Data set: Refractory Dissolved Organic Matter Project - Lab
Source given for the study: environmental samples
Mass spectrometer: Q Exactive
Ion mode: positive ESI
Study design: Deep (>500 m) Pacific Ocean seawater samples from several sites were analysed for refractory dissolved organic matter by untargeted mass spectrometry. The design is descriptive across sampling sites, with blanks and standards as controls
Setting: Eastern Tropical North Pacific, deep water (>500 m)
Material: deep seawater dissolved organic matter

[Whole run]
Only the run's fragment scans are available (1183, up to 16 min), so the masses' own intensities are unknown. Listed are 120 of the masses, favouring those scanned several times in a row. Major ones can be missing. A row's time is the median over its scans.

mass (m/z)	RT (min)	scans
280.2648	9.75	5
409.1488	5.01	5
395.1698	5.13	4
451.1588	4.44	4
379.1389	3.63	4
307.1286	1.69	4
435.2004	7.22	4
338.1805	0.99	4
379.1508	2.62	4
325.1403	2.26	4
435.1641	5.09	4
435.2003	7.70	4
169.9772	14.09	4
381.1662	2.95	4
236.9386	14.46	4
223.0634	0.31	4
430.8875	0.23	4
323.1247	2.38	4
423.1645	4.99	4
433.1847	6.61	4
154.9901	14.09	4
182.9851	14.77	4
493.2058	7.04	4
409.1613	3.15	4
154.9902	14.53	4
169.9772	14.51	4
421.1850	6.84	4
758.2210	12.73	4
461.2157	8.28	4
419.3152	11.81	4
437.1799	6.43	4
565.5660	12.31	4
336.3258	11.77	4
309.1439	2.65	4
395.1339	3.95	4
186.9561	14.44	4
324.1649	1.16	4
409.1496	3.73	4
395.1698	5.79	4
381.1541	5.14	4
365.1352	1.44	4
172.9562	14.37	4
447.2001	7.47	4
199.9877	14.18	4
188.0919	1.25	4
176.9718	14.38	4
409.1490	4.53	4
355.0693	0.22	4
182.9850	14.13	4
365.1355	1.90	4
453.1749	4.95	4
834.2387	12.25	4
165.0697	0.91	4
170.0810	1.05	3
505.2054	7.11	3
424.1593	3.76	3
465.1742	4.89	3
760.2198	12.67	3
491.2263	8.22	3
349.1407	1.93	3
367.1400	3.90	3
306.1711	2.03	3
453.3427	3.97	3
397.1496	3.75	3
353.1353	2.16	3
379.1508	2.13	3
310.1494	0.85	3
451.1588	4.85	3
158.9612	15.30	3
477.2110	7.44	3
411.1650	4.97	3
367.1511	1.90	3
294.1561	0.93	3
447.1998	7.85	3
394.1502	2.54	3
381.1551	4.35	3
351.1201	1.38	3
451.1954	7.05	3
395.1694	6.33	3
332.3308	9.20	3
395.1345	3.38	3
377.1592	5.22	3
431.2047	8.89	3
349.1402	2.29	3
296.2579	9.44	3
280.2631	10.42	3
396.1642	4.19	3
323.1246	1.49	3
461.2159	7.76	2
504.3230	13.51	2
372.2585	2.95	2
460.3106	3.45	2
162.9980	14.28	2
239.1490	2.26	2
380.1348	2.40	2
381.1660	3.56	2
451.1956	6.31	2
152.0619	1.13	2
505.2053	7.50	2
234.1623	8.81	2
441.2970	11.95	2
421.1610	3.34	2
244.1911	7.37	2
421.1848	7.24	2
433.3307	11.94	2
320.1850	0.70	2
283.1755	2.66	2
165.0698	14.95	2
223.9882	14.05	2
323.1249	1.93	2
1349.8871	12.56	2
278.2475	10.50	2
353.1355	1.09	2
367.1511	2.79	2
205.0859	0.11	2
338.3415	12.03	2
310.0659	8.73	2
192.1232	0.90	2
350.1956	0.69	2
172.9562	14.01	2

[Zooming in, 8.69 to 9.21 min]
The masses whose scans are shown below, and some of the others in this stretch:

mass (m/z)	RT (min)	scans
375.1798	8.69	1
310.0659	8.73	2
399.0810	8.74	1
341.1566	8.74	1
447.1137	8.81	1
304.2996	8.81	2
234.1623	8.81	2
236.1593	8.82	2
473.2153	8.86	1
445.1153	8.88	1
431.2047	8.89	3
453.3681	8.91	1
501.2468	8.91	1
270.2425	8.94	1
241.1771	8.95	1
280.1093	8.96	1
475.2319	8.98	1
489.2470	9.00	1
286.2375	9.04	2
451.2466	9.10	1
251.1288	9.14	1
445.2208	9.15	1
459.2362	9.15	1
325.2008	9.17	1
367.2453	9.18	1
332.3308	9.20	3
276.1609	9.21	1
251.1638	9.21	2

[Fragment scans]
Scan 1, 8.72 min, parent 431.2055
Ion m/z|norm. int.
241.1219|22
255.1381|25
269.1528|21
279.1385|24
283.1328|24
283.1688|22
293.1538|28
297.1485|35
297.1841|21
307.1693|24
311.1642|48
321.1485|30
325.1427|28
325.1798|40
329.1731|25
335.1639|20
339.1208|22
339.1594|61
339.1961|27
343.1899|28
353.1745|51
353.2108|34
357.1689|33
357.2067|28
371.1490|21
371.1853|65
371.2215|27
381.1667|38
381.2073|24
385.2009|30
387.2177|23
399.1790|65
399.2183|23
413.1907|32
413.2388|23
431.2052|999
Ion formula probably C24H31O7+. A better scan would help confirm this.

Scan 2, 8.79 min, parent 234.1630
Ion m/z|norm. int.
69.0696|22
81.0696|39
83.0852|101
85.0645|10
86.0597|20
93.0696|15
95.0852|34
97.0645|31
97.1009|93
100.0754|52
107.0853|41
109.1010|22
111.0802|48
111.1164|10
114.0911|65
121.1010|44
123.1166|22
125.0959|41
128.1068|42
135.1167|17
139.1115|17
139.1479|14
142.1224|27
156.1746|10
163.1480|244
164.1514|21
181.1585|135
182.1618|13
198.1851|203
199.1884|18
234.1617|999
Mass differences fit HCl to 198.1851. By mass alone: 163.1480 C12H19+, 142.1224 C8H16NO+, 139.1479 C10H19+, 128.1068 C7H14NO+, 114.0911 C6H12NO+, 100.0754 C5H10NO+, 97.1009 C7H13+, 86.0597 C4H8NO+, 83.0852 C6H11+, 69.0696 C5H9+. Formula: undetermined. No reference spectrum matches.

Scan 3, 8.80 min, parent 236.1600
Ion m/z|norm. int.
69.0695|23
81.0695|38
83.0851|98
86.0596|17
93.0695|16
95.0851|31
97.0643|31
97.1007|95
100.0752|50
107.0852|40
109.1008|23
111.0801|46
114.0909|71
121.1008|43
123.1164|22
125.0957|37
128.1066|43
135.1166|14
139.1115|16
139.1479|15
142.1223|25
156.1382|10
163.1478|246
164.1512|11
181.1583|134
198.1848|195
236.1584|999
By mass alone: 163.1478 C12H19+, 142.1223 C8H16NO+, 139.1479 C10H19+, 139.1115 C9H15O+, 128.1066 C7H14NO+, 125.0957 C8H13O+, 123.1164 C9H15+, 114.0909 C6H12NO+, 111.0801 C7H11O+, 109.1008 C8H13+, 100.0752 C5H10NO+, 97.1007 C7H13+, 97.0643 C6H9O+, 95.0851 C7H11+, 86.0596 C4H8NO+, 83.0851 C6H11+, 81.0695 C6H9+, 69.0695 C5H9+. Formula: undetermined. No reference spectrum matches.

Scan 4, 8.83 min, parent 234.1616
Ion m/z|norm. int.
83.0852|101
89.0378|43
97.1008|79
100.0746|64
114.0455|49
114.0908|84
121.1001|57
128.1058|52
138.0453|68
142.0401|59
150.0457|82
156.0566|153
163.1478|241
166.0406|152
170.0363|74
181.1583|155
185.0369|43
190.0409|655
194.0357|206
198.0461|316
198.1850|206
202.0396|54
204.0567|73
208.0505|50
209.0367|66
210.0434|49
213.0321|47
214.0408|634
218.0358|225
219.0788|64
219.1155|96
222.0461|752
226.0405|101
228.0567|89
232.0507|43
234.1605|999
Ion formula probably C12H25ClNO+. A better scan would help confirm this.

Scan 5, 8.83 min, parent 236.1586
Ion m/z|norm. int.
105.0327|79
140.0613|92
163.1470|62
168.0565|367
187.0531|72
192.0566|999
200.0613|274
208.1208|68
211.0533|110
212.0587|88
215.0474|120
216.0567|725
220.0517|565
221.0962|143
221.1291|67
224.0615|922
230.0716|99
By mass alone: 163.1470 C12H19+. Formula: undetermined. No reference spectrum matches.

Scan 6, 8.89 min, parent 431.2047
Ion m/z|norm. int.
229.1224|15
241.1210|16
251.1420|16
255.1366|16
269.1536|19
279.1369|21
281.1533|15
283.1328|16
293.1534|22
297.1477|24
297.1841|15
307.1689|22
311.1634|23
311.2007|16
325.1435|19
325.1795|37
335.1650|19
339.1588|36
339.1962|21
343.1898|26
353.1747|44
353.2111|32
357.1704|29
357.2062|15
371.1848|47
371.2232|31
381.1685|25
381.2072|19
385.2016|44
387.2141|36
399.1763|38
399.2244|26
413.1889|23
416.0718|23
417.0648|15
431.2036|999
The ion is C24H31O7+. A better scan would help confirm this.
Structure candidates for C24H30O7 [M+H]+, most likely first:
- COC(=O)C1CC23OC2C(=O)CCC3(C)C23OC2CC2(C)C(CCC24CCC(=O)O4)C13, p=16%
- COC(=O)C1CC2=CC(=O)CCC2(C)C23OC2CC2(C)C(CCC24CC(O)C(=O)O4)C13, p=14%
- COC(=O)C1CC2=COC(=O)CCC2(C)C23OC2CC2(C)C(CCC24CCC(=O)O4)C13, p=3%
- COC(=O)C1C(O)C2=CC(=O)CCC2(C)C23OC2CC2(C)C(CCC24CCC(=O)O4)C13, p=3%
- not listed, p=64%
Peak assignments:
- 229.1224 = C15H17O2+
- 241.1210 = C16H17O2+
- 251.1420 = C18H19O+
- 255.1366 = C17H19O2+
- 269.1536 = C18H21O2+
- 279.1369 = C19H19O2+
- 281.1533 = C19H21O2+
- 283.1328 = C18H19O3+
- 293.1534 = C20H21O2+
- 297.1477 = C19H21O3+
- 297.1841 = C20H25O2+
- 307.1689 = C21H23O2+
- 311.1634 = C20H23O3+
- 325.1795 = C21H25O3+
- 339.1588 = C21H23O4+ loss of C3H8O3
- 343.1898 = C21H27O4+ loss of C3H4O3
- 371.1848 = C22H27O5+ loss of C2H4O2
- 381.1685 = C23H25O5+
- 387.2141 = C23H31O5+ loss of CO2
- 431.2036 = C24H31O7+ precursor

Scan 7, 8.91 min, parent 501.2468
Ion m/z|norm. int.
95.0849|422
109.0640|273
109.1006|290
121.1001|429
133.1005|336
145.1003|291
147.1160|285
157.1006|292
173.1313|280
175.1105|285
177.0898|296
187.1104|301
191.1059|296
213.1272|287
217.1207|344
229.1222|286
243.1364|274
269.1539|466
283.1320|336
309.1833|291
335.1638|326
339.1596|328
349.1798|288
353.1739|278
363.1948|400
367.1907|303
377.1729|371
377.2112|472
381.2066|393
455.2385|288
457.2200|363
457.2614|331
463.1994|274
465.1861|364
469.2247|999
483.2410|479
Ion formula probably C28H37O8+. A better scan would help confirm this.
Peak assignments:
- 95.0849 = C7H11+
- 109.0640 = C7H9O+
- 109.1006 = C8H13+
- 121.1001 = C9H13+
- 133.1005 = C10H13+
- 145.1003 = C11H13+
- 147.1160 = C11H15+
- 157.1006 = C12H13+
- 173.1313 = C13H17+
- 175.1105 = C12H15O+
- 177.0898 = C11H13O2+
- 187.1104 = C13H15O+
- 191.1059 = C12H15O2+
- 213.1272 = C15H17O+
- 217.1207 = C14H17O2+
- 229.1222 = C15H17O2+
- 243.1364 = C16H19O2+
- 283.1320 = C18H19O3+
- 309.1833 = C21H25O2+
- 335.1638 = C22H23O3+
- 353.1739 = C22H25O4+
- 363.1948 = C24H27O3+
- 457.2200 = C26H33O7+ loss of C2H4O

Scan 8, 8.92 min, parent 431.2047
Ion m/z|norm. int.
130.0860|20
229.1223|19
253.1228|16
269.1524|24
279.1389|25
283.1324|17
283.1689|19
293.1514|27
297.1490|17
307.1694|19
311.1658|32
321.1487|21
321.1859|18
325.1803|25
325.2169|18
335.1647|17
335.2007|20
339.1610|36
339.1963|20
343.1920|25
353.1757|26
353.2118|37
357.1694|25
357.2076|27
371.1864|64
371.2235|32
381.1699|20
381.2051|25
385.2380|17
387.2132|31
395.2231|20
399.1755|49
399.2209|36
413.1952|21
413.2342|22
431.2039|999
Ion formula probably C24H31O7+. A better scan would help confirm this.

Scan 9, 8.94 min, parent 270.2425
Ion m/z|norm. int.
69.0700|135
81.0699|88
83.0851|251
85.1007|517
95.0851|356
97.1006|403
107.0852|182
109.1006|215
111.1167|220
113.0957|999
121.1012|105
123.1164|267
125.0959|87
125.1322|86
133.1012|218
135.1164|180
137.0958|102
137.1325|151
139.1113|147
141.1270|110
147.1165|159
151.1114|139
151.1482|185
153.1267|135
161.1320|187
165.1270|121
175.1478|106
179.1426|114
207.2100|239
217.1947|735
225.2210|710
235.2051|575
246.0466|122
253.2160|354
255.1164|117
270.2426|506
The ion is C16H32NO2+.
Peak assignments:
- 69.0700 = C5H9+
- 81.0699 = C6H9+
- 83.0851 = C6H11+
- 85.1007 = C6H13+
- 95.0851 = C7H11+
- 97.1006 = C7H13+
- 107.0852 = C8H11+
- 109.1006 = C8H13+
- 111.1167 = C8H15+
- 113.0957 = C7H13O+
- 121.1012 = C9H13+
- 123.1164 = C9H15+
- 125.0959 = C8H13O+
- 125.1322 = C9H17+
- 133.1012 = C10H13+
- 135.1164 = C10H15+
- 137.0958 = C9H13O+
- 137.1325 = C10H17+
- 139.1113 = C9H15O+
- 141.1270 = C9H17O+
- 147.1165 = C11H15+
- 151.1482 = C11H19+
- 153.1267 = C10H17O+
- 175.1478 = C13H19+
- 207.2100 = C15H27+ loss of CH5NO2
- 217.1947 = C16H25+ loss of 2 H2O + NH3
- 225.2210 = C15H29O+ loss of CH3NO
- 235.2051 = C16H27O+ loss of H2O + NH3
- 253.2160 = C16H29O2+ loss of NH3
- 270.2426 = C16H32NO2+ precursor

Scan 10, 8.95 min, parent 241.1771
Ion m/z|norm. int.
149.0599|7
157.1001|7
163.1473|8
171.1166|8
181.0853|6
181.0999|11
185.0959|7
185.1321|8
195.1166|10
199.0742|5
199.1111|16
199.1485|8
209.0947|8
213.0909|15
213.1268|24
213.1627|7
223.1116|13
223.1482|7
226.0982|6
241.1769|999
The ion is C12H26NaO3+. This ion alone may not settle the call.

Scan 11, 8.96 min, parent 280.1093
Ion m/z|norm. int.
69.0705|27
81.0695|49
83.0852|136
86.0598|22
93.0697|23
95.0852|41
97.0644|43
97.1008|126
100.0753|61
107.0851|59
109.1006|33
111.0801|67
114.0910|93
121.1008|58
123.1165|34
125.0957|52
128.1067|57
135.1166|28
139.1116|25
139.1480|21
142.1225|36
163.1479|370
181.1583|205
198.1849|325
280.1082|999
By mass alone: 163.1479 C12H19+, 142.1225 C8H16NO+, 139.1116 C9H15O+, 135.1166 C10H15+, 128.1067 C7H14NO+, 125.0957 C8H13O+, 123.1165 C9H15+, 121.1008 C9H13+, 114.0910 C6H12NO+, 111.0801 C7H11O+, 109.1006 C8H13+, 107.0851 C8H11+, 100.0753 C5H10NO+, 97.1008 C7H13+, 97.0644 C6H9O+, 95.0852 C7H11+, 93.0697 C7H9+, 86.0598 C4H8NO+, 83.0852 C6H11+, 81.0695 C6H9+. Formula: undetermined. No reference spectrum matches.

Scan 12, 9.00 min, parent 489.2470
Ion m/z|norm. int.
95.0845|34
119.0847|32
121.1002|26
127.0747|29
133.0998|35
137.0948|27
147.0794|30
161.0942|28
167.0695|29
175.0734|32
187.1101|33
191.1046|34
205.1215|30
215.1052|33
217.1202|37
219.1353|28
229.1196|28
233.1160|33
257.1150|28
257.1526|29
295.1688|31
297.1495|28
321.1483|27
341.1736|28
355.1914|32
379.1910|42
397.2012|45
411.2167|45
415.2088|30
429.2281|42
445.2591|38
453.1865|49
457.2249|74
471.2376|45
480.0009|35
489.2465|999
Ion formula probably C27H37O8+.

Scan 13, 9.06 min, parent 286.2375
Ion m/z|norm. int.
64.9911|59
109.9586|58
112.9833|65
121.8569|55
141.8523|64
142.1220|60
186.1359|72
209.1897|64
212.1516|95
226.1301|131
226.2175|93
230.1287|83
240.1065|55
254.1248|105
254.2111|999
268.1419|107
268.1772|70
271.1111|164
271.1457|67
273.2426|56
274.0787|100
C16H32NO3+; most likely C16H31NO3 as [M+H]+. No structure assigned.
Structure candidates for C16H31NO3 [M+H]+, most likely first:
- methyl 6-(nonylamino)-6-oxohexanoate, CCCCCCCCCNC(=O)CCCCC(=O)OC, p=14%
- methyl 13-(dimethylamino)-13-oxotridecanoate, COC(=O)CCCCCCCCCCCC(=O)N(C)C, p=9%
- not listed, p=77%
Peak assignments:
- 142.1220 = C8H16NO+
- 209.1897 = C14H25O+ loss of C2H7NO2
- 254.2111 = C15H28NO2+ loss of CH4O

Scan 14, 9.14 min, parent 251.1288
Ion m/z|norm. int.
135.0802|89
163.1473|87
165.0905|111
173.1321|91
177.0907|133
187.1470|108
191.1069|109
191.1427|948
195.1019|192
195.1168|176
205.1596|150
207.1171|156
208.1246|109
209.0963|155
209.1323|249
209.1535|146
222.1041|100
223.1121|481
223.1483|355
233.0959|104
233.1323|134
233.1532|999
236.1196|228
Mass differences fit C2H4O2 to 191.1069. By mass alone: 173.1321 C13H17+, 165.0905 C10H13O2+, 163.1473 C12H19+, 135.0802 C9H11O+. Formula: undetermined. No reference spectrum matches.

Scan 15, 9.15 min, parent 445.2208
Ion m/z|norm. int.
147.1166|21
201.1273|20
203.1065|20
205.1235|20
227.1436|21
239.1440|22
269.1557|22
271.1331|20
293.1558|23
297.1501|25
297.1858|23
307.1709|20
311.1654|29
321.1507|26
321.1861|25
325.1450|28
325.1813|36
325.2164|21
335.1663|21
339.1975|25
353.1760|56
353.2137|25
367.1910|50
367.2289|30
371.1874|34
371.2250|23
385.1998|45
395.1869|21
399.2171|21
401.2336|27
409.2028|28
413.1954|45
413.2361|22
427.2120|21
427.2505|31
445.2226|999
Ion formula probably C25H33O7+. A better scan would help confirm this.

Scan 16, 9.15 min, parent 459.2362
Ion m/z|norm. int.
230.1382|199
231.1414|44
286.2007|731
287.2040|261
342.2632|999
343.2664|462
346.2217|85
The ion is C26H35O7+. A better scan would help confirm this.

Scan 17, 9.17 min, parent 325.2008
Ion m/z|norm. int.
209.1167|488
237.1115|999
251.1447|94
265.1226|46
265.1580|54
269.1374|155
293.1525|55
C18H29O5+; most likely C18H28O5 as [M+H]+. No structure assigned. A better scan would help confirm this.
Peak assignments:
- 209.1167 = C12H17O3+
- 237.1115 = C13H17O4+ loss of C5H12O
- 269.1374 = C14H21O5+ loss of C4H8

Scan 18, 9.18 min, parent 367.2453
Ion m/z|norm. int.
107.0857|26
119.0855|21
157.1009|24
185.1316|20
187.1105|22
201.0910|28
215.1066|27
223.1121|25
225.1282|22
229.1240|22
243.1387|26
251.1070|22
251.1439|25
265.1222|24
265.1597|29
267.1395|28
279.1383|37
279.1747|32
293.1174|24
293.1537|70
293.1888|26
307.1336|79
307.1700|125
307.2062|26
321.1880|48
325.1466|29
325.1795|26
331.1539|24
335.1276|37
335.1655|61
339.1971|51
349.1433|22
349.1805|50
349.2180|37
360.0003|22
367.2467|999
By mass alone: 157.1009 C12H13+, 119.0855 C9H11+, 107.0857 C8H11+. Formula: undetermined. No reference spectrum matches.

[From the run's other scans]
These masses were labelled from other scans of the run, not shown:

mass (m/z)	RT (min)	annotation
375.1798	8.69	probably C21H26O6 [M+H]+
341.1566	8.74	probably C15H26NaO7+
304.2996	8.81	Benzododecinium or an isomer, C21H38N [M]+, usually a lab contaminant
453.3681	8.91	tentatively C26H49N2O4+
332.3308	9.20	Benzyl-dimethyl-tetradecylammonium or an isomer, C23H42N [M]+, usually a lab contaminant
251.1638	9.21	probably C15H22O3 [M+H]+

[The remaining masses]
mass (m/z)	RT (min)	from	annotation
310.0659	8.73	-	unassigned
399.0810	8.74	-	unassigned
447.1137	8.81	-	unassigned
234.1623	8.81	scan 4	tentatively C12H25ClNO+
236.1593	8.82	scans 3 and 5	unassigned
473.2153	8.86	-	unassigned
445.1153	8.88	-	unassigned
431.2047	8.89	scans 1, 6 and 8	tentatively C24H31O7+
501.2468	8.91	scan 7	tentatively C28H37O8+
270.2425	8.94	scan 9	C16H32NO2+
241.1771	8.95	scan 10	probably C12H26NaO3+
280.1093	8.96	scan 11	unassigned
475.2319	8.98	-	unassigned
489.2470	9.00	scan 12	tentatively C27H37O8+
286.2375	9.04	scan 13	probably C16H31NO3 [M+H]+
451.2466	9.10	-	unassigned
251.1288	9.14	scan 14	unassigned
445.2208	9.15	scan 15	tentatively C25H33O7+
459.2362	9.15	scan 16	probably C26H35O7+
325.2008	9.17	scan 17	probably C18H28O5 [M+H]+
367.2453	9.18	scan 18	unassigned
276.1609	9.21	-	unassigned